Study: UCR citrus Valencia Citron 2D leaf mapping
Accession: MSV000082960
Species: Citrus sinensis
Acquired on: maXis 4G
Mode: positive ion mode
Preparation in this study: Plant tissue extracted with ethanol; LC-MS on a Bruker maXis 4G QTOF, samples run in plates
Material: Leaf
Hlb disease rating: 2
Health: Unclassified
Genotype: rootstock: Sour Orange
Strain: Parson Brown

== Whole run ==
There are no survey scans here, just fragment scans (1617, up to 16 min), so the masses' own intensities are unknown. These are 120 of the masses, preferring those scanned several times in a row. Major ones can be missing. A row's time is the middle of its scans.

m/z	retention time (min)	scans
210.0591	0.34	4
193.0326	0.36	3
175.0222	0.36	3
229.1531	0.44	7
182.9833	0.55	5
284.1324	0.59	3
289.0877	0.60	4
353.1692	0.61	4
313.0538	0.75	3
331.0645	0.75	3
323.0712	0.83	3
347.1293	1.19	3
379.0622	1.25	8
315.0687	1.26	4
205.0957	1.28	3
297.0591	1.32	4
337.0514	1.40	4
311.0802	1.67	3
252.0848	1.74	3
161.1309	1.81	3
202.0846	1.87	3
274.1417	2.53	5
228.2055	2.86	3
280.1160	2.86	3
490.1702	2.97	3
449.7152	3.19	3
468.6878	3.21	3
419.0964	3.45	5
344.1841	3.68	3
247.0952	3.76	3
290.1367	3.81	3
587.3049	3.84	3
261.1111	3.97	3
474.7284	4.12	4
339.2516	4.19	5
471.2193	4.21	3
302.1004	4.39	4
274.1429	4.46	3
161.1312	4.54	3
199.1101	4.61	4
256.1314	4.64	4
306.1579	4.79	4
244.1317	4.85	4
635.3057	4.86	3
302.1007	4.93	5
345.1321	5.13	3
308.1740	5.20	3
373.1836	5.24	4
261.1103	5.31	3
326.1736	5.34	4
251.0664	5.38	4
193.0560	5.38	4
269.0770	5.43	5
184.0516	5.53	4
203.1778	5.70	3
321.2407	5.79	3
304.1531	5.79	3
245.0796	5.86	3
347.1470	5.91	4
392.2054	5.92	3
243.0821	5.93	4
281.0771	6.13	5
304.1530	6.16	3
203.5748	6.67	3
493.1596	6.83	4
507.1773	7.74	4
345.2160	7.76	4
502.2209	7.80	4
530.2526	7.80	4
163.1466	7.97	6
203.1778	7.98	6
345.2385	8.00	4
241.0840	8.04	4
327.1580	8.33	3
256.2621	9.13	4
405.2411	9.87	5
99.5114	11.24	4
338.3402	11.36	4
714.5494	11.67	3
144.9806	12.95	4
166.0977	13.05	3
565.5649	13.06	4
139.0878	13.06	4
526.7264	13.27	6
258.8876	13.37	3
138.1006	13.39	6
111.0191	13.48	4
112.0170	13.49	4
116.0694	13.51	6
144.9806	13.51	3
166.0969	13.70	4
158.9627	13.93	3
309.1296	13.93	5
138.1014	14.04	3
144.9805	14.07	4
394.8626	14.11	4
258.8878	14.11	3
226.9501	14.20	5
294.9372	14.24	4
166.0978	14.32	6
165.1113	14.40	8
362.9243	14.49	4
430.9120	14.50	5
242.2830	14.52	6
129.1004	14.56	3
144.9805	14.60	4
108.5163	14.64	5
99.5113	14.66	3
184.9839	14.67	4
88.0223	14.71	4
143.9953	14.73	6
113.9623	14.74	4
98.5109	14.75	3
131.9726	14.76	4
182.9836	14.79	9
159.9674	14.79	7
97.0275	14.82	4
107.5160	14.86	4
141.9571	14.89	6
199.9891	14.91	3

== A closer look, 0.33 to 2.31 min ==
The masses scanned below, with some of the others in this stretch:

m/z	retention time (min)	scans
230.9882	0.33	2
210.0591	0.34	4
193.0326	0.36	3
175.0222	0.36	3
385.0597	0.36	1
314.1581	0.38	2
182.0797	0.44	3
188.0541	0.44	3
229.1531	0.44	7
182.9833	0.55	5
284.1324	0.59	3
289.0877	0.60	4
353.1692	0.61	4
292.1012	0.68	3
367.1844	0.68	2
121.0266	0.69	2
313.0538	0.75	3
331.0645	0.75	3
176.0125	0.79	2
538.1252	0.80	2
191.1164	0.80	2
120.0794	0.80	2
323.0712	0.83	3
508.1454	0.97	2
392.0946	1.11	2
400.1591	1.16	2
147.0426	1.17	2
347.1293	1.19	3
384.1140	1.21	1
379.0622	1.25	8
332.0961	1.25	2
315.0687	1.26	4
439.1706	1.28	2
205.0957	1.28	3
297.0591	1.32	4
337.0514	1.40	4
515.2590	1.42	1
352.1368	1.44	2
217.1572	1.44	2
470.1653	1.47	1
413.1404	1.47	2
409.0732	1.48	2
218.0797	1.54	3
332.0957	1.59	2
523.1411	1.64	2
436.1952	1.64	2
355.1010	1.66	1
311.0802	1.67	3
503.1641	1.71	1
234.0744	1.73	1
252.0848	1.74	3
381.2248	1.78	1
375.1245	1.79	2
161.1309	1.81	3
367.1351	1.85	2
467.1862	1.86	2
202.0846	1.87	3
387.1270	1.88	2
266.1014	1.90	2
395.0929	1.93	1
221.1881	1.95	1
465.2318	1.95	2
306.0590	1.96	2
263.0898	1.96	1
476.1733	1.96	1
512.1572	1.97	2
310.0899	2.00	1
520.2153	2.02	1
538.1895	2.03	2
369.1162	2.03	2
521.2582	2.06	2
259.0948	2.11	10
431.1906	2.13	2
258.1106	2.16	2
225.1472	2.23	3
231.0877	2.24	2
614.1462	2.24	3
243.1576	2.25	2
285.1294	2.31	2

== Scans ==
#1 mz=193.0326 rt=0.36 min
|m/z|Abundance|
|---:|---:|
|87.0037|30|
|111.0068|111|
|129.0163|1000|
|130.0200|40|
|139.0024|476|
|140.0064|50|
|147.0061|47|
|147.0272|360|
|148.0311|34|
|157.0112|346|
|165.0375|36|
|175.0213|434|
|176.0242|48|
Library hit: Citric acid; C6H8O7; [M+H]+; O=C(O)CC(O)(CC(=O)O)C(=O)O. A positional isomer or stereoisomer could give the same spectrum. Class: Organic acids and derivatives / Carboxylic acids and derivatives.
Peak formulas, by exact mass: 111.0068 C5H3O3+; 147.0272 C5H7O5+

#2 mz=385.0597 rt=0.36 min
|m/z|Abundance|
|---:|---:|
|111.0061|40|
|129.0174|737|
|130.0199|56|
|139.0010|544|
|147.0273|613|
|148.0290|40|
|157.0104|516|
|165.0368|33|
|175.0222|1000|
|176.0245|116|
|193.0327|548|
Appears at about the same time as scan 1, and the two masses fit one molecule, C6H8O7, as [M+H]+ there and [2M+H]+ here. So this ion is probably C12H17O14+.
Peak formulas, by exact mass: 111.0061 C5H3O3+; 129.0174 C5H5O4+; 147.0273 C5H7O5+; 175.0222 C6H7O6+; 193.0327 C6H9O7+

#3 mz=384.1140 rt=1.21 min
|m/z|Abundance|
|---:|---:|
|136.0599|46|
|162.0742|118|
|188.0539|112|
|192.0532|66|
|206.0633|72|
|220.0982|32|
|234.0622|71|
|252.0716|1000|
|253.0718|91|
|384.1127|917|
Level 2: S-N6-succinyladenosine | C14H17N5O8 | [M+H]+ | O=C(O)CC(Nc1ncnc2c1ncn2C1OC(CO)C(O)C1O)C(=O)O. Belongs to Purine nucleosides.
Peak formulas, by exact mass: 136.0599 C4H10NO4+; 384.1127 C14H18N5O8+ precursor

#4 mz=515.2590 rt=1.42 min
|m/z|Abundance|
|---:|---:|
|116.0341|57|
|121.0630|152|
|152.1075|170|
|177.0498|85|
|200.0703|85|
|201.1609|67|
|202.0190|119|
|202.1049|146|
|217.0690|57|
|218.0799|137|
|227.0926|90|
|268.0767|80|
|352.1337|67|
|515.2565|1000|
By mass alone: 116.0341 C4H6NO3+.

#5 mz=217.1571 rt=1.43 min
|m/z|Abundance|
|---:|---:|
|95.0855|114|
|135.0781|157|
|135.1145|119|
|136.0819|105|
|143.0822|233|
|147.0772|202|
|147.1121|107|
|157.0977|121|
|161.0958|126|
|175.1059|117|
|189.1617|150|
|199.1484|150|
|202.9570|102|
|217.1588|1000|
Best ion formula, uncertain: C15H21O+.

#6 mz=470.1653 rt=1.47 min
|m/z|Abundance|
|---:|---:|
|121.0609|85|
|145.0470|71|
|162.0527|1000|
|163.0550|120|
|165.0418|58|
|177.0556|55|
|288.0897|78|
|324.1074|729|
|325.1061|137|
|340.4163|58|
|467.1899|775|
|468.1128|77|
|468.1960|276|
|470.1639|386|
Best ion formula, uncertain: C21H28NO11+. This ion alone may not settle the call. (p = 0.68).
Peak formulas, by exact mass: 177.0556 C10H9O3+; 288.0897 C8H18NO10+; 324.1074 C15H18NO7+; 325.1061 C19H17O5+; 470.1639 C21H28NO11+ precursor

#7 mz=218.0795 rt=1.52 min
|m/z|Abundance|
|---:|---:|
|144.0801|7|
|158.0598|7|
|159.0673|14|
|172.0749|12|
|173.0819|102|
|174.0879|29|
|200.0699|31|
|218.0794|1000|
Ion formula C12H12NO3+; adduct and structure open. (p = 1.00). Likely class: Quinolines and derivatives.
Peak formulas, by exact mass: 144.0801 C10H10N+; 158.0598 C10H8NO+; 172.0749 C11H10NO+; 200.0699 C12H10NO2+; 218.0794 C12H12NO3+ precursor

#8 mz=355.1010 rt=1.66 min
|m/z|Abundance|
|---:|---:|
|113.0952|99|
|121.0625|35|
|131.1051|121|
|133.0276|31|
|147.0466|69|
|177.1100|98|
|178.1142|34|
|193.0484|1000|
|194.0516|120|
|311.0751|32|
Likely formula C16H18O9 ([M+H]+, ion C16H19O9+). (p = 0.92). Likely class: Coumarins and derivatives.
Candidates for C16H18O9 [M+H]+, with the chance of each: daphnetin 7-O-methyl ether 8-glucoside, COc1ccc2ccc(=O)oc2c1OC1OC(CO)C(O)C(O)C1O, p=0.06; Scopolin, COc1cc2ccc(=O)oc2cc1OC1OC(CO)C(O)C(O)C1O, p=0.04; something else, p=0.90
Peak formulas, by exact mass: 113.0952 C7H13O+; 193.0484 C10H9O4+

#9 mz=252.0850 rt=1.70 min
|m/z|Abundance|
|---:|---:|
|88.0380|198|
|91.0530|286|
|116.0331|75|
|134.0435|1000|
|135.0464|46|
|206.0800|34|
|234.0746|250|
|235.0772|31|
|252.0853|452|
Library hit: Phenylacetylaspartic acid; C12H13NO5; [M+H]+; O=C(O)CC(NC(=O)Cc1ccccc1)C(=O)O. Isomers are not excluded. (Carboxylic acids and derivatives).
Peak formulas, by exact mass: 88.0380 C3H6NO2+; 91.0530 C7H7+ benzyl/tropylium; 116.0331 C4H6NO3+; 134.0435 C4H8NO4+; 206.0800 C11H12NO3+; 234.0746 C12H12NO4+; 252.0853 C12H14NO5+ precursor

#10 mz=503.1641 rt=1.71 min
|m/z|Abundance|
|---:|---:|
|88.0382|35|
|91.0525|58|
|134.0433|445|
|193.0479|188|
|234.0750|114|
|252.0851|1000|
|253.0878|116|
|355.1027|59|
Elutes with scan 9, and together they fit one molecule, C12H13NO5, as [M+H]+ there and [2M+H]+ here. So this ion is probably C24H27N2O10+.
Peak formulas, by exact mass: 134.0433 C4H8NO4+; 193.0479 C10H9O4+; 234.0750 C12H12NO4+; 252.0851 C12H14NO5+; 355.1027 C16H19O9+

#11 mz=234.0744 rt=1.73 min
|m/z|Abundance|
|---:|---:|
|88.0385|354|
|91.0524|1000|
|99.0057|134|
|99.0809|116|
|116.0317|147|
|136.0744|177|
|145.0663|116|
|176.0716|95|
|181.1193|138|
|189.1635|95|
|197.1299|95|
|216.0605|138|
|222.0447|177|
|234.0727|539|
Comes out with scan 9, and together they fit one molecule, C12H13NO5, as [M+H]+ there and [M+H-H2O]+ here. Without that clue: By mass alone: 88.0385 C3H6NO2+.

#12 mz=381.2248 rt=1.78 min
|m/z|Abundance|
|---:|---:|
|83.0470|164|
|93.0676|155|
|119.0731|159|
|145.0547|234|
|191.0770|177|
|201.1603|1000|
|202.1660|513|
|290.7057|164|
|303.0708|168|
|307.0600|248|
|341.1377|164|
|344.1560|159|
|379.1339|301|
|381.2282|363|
Mass differences fit C6H12O6 to 201.1603.

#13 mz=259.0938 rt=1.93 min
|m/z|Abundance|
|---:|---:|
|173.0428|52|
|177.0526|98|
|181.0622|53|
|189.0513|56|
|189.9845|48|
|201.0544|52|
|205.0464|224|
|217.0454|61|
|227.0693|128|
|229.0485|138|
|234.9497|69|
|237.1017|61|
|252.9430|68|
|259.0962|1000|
Ion formula C15H15O4+; adduct and structure open. A better scan would help confirm this.

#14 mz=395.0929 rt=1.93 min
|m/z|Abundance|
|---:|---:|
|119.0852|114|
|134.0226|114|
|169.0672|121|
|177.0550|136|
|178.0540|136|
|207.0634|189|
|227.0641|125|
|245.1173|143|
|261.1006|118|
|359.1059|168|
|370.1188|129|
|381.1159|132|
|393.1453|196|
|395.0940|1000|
Best ion formula, uncertain: C16H20NaO10+. This ion alone may not settle the call.

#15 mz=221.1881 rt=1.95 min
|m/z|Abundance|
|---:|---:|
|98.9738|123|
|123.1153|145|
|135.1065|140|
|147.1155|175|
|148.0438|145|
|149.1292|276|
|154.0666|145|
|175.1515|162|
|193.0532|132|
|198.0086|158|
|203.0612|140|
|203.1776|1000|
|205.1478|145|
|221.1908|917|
Ion formula C15H25O+; adduct and structure open. A better scan would help confirm this.

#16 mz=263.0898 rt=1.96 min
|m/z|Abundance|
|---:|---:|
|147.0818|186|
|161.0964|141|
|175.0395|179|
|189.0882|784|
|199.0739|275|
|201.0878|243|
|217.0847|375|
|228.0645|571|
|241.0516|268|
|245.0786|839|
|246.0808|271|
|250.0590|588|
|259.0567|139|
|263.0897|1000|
Mass differences fit H2O to 245.0786, CH2O2 to 217.0847, CH2O2 + H2O to 199.0739, C2H2O3 to 189.0882.

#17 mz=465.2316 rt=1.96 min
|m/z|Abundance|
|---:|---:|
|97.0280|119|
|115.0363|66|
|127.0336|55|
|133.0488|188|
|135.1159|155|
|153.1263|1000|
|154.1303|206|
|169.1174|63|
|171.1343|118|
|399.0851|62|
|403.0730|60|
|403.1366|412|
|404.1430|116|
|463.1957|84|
Best ion formula, uncertain: C21H37O11+. (p = 0.61).
Peak formulas, by exact mass: 97.0280 C5H5O2+; 133.0488 C5H9O4+; 135.1159 C10H15+; 153.1263 C10H17O+

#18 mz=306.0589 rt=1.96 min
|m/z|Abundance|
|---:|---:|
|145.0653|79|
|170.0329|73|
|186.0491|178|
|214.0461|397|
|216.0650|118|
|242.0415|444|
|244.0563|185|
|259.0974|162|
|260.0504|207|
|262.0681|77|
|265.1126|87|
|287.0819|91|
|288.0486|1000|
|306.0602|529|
Best ion formula, uncertain: C14H12NO7+. A better scan would help confirm this. (p = 0.70).
Peak formulas, by exact mass: 145.0653 C10H9O+; 216.0650 C12H10NO3+; 288.0486 C14H10NO6+; 306.0602 C14H12NO7+ precursor

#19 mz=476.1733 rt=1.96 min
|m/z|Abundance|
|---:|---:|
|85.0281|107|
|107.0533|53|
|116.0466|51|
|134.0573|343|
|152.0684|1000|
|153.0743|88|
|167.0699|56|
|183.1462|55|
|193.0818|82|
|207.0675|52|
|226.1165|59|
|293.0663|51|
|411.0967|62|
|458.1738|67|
Ion formula C20H30NO12+; adduct and structure open. A better scan would help confirm this. (p = 0.95).
Peak formulas, by exact mass: 85.0281 C4H5O2+; 167.0699 C9H11O3+

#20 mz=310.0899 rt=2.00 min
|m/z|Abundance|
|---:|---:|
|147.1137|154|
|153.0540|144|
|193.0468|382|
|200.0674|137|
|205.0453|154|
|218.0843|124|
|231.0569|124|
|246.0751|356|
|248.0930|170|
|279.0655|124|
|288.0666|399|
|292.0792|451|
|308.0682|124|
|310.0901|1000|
Mass differences fit H2O to 292.0792, CH2O2 + H2O to 246.0751.

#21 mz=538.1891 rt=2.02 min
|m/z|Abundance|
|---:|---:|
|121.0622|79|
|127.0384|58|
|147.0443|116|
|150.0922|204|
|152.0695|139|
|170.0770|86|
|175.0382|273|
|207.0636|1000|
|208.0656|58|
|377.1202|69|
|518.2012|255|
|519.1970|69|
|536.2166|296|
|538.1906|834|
Likely formula C25H31NO12 ([M+H]+, ion C25H32NO12+). A better scan would help confirm this. (p = 0.91).
Candidates for C25H31NO12 [M+H]+, with the chance of each: COc1cc(C=CC(=O)OCC2OC(OCc3cnc(C)c(O)c3CO)C(O)C(O)C2O)cc(OC)c1O (in silico), p=0.16; something else, p=0.84
Peak formulas, by exact mass: 127.0384 C6H7O3+; 147.0443 C9H7O2+; 150.0922 C9H12NO+; 152.0695 C8H10NO2+; 175.0382 C10H7O3+; 207.0636 C11H11O4+; 377.1202 C19H21O8+; 538.1906 C25H32NO12+ precursor

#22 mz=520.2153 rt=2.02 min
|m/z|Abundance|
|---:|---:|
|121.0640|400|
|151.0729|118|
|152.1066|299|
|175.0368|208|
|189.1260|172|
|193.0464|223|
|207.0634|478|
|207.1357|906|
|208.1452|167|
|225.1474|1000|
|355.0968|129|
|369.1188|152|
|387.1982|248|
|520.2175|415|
Not annotated.

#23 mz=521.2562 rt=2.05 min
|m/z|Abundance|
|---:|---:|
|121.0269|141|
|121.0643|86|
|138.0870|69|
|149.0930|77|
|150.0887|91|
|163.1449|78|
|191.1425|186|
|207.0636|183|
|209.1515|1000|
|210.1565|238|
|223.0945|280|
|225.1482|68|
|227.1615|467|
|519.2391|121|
Likely formula C24H40O12 ([M+H]+, ion C24H41O12+). (p = 0.93). Likely class: Fatty Acyls.
Peak formulas, by exact mass: 121.0269 C7H5O2+; 121.0643 C8H9O+; 191.1425 C13H19O+; 207.0636 C11H11O4+; 209.1515 C13H21O2+; 223.0945 C12H15O4+; 225.1482 C13H21O3+

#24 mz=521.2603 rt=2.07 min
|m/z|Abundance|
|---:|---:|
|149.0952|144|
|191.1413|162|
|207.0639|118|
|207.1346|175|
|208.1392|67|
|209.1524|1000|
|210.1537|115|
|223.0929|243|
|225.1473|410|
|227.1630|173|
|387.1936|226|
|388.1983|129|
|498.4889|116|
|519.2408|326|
Ion formula C24H41O12+; adduct and structure open. A better scan would help confirm this. (p = 0.95).
Candidates for C24H40O12 [M+H]+, with the chance of each: CC1=CC(=O)CC(C)(C)C1(O)CCC(C)OC1OC(COC2OC(CO)C(O)C2O)C(O)C(O)C1O, p=0.13; CC(C=CC1(O)C(C)CC(=O)CC1(C)C)OC1OC(COC2OCC(O)C(O)C2O)C(O)C(O)C1O, p=0.07; something else, p=0.80
Peak formulas, by exact mass: 149.0952 C10H13O+; 191.1413 C13H19O+; 207.0639 C11H11O4+; 209.1524 C13H21O2+; 225.1473 C13H21O3+; 227.1630 C13H23O3+

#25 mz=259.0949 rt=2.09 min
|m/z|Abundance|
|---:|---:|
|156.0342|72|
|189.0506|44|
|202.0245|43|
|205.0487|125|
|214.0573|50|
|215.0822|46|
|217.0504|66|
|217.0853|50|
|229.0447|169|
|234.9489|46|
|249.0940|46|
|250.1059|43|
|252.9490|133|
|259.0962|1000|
Ion formula C15H15O4+; adduct and structure open. A better scan would help confirm this.

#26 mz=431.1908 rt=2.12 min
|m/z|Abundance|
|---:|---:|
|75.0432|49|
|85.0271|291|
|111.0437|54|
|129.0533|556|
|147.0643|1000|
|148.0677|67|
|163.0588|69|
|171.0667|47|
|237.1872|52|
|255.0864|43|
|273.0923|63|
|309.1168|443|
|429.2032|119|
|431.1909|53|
[M+H]+ of C20H30O10; probably 2-Phenylethyl D-rutinoside, CC1OC(OCC2OC(OCCc3ccccc3)C(O)C(O)C2O)C(O)C(O)C1O or a near isomer. (p = 0.71). Likely class: Organooxygen compounds.
Candidates for C20H30O10 [M+H]+, with the chance of each: 2-Phenylethyl D-rutinoside, CC1OC(OCC2OC(OCCc3ccccc3)C(O)C(O)C2O)C(O)C(O)C1O, p=0.18; something else, p=0.82
Peak formulas, by exact mass: 75.0432 C3H7O2+; 85.0271 C4H5O2+; 111.0437 C6H7O2+; 129.0533 C6H9O3+; 147.0643 C6H11O4+; 163.0588 C6H11O5+; 255.0864 C12H15O6+; 309.1168 C12H21O9+; 431.1909 C20H31O10+ precursor

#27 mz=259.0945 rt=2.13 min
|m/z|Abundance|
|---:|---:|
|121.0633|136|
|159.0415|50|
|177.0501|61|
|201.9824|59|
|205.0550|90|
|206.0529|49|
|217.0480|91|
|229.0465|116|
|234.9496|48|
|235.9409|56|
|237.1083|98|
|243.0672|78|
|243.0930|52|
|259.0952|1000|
Ion formula C15H15O4+; adduct and structure open. A better scan would help confirm this.

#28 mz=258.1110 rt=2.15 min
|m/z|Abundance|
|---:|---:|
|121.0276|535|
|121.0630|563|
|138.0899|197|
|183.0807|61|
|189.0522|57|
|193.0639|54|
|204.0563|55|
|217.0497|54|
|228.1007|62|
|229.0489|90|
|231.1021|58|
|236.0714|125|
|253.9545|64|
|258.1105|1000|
Mass differences fit CH2O to 228.1007.

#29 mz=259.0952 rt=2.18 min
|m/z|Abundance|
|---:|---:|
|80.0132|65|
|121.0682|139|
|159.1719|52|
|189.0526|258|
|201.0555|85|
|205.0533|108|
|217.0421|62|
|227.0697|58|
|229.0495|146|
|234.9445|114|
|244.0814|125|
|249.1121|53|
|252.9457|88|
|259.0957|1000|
Ion formula C15H15O4+; adduct and structure open. A better scan would help confirm this.

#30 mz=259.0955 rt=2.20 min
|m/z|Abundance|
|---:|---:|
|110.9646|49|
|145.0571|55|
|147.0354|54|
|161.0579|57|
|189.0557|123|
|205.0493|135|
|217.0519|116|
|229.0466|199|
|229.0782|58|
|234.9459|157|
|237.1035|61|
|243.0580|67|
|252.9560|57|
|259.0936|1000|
Best ion formula, uncertain: C15H15O4+.

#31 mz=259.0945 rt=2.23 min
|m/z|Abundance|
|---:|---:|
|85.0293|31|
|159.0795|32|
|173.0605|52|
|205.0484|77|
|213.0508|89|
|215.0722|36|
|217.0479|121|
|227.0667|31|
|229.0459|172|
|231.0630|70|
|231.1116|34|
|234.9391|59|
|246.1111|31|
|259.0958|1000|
Best ion formula, uncertain: C13H16NaO4+. (p = 0.68).
Peak formulas, by exact mass: 85.0293 C4H5O2+; 159.0795 C11H11O+; 173.0605 C11H9O2+; 213.0508 C11H10NaO3+; 217.0479 C10H10NaO4+; 227.0667 C12H12NaO3+; 229.0459 C11H10NaO4+; 231.0630 C11H12NaO4+; 259.0958 C13H16NaO4+ precursor

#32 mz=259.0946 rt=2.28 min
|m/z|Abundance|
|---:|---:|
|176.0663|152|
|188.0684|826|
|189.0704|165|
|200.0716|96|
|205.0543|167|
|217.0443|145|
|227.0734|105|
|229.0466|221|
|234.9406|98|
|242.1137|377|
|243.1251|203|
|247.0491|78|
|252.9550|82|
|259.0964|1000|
Ion formula C15H15O4+; adduct and structure open. A better scan would help confirm this. Much of the strong signal is not assigned to this ion.

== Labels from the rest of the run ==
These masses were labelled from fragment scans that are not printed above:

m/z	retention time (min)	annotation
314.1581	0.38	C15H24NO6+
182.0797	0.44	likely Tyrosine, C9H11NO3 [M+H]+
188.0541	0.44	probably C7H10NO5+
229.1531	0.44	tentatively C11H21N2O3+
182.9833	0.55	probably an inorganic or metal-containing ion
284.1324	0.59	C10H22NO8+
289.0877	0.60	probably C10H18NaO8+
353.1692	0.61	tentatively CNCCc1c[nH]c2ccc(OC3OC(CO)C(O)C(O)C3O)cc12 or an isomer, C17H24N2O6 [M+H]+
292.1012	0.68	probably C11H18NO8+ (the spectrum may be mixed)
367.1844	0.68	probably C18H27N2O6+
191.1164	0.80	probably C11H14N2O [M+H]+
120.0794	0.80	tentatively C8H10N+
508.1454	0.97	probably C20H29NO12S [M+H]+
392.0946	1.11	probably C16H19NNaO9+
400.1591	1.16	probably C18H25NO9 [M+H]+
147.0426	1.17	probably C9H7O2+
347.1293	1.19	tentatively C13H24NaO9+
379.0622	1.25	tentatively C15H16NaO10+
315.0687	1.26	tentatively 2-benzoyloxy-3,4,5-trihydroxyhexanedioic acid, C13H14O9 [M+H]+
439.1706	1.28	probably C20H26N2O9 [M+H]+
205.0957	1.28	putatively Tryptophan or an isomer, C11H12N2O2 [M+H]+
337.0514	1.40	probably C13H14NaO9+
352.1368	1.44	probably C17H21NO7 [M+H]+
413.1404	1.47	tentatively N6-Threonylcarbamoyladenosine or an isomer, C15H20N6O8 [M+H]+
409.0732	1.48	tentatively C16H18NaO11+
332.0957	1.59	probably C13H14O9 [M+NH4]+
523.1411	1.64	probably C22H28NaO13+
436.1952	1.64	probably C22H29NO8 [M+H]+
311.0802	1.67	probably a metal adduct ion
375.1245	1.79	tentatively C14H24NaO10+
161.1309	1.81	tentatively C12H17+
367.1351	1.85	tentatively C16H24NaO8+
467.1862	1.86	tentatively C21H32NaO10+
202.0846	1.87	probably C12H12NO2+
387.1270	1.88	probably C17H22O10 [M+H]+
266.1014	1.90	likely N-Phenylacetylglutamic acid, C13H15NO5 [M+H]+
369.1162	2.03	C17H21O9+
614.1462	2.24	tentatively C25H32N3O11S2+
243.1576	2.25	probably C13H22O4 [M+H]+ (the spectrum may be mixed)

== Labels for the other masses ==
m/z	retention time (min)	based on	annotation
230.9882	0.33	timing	probably [M+K]+ of the molecule that gives 193.0326 (putatively Citric acid)
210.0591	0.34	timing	probably [M+NH4]+ of the molecule that gives 193.0326 (putatively Citric acid)
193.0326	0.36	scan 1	putatively Citric acid, C6H8O7 [M+H]+
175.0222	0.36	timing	probably [M+H-H2O]+ of the molecule that gives 193.0326 (putatively Citric acid)
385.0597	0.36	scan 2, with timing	probably [2M+H]+ of the molecule that gives 193.0326 (putatively Citric acid)
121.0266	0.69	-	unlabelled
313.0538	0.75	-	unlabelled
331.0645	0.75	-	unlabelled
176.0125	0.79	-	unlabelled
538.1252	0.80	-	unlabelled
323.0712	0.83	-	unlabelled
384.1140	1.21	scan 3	putatively S-N6-succinyladenosine, C14H17N5O8 [M+H]+
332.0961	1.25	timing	probably [M+NH4]+ of the molecule that gives 315.0687 (C13H14O9)
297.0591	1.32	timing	probably [M+H-H2O]+ of the molecule that gives 315.0687 (C13H14O9)
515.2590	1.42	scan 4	unlabelled
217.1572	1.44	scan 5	tentatively C15H21O+
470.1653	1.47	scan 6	tentatively C21H28NO11+
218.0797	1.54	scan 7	C12H12NO3+
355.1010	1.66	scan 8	probably C16H18O9 [M+H]+
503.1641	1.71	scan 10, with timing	probably [2M+H]+ of the molecule that gives 252.0848 (putatively Phenylacetylaspartic acid)
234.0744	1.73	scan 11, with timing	probably [M+H-H2O]+ of the molecule that gives 252.0848 (putatively Phenylacetylaspartic acid)
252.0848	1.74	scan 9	putatively Phenylacetylaspartic acid, C12H13NO5 [M+H]+
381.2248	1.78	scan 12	unlabelled
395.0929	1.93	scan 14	tentatively C16H20NaO10+
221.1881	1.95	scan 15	probably C15H25O+
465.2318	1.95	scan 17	tentatively C21H37O11+
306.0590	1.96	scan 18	tentatively C14H12NO7+
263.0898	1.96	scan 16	unlabelled
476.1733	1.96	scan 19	probably C20H30NO12+
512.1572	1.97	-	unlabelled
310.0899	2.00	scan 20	unlabelled
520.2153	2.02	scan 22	unlabelled
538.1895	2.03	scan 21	probably C25H31NO12 [M+H]+
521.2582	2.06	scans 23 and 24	probably C24H40O12 [M+H]+
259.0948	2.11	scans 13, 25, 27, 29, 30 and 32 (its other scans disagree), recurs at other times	probably C15H15O4+ (perhaps background, or a peak's tail)
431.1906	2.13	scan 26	likely 2-Phenylethyl D-rutinoside or an isomer, C20H30O10 [M+H]+
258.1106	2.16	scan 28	unlabelled
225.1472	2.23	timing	probably [M+H-H2O]+ of the molecule that gives 243.1576 (C13H22O4)
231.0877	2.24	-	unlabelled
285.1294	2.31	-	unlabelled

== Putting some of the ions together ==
- At 0.36 min, 5 masses probably come from one molecule, putatively Citric acid (C6H8O7): 193.0326 [M+H]+, 210.0591 [M+NH4]+, 230.9882 [M+K]+, 175.0222 [M+H-H2O]+ and 385.0597 [2M+H]+.
- At 1.26 min, 3 masses probably come from one molecule, tentatively 2-benzoyloxy-3,4,5-trihydroxyhexanedioic acid (C13H14O9): 315.0687 [M+H]+, 332.0961 [M+NH4]+ and 297.0591 [M+H-H2O]+.
- At 1.74 min, 3 masses probably come from one molecule, putatively Phenylacetylaspartic acid (C12H13NO5): 252.0848 [M+H]+, 234.0744 [M+H-H2O]+ and 503.1641 [2M+H]+.
- At 2.25 min, 2 masses probably come from one molecule, C13H22O4: 243.1576 [M+H]+ and 225.1472 [M+H-H2O]+.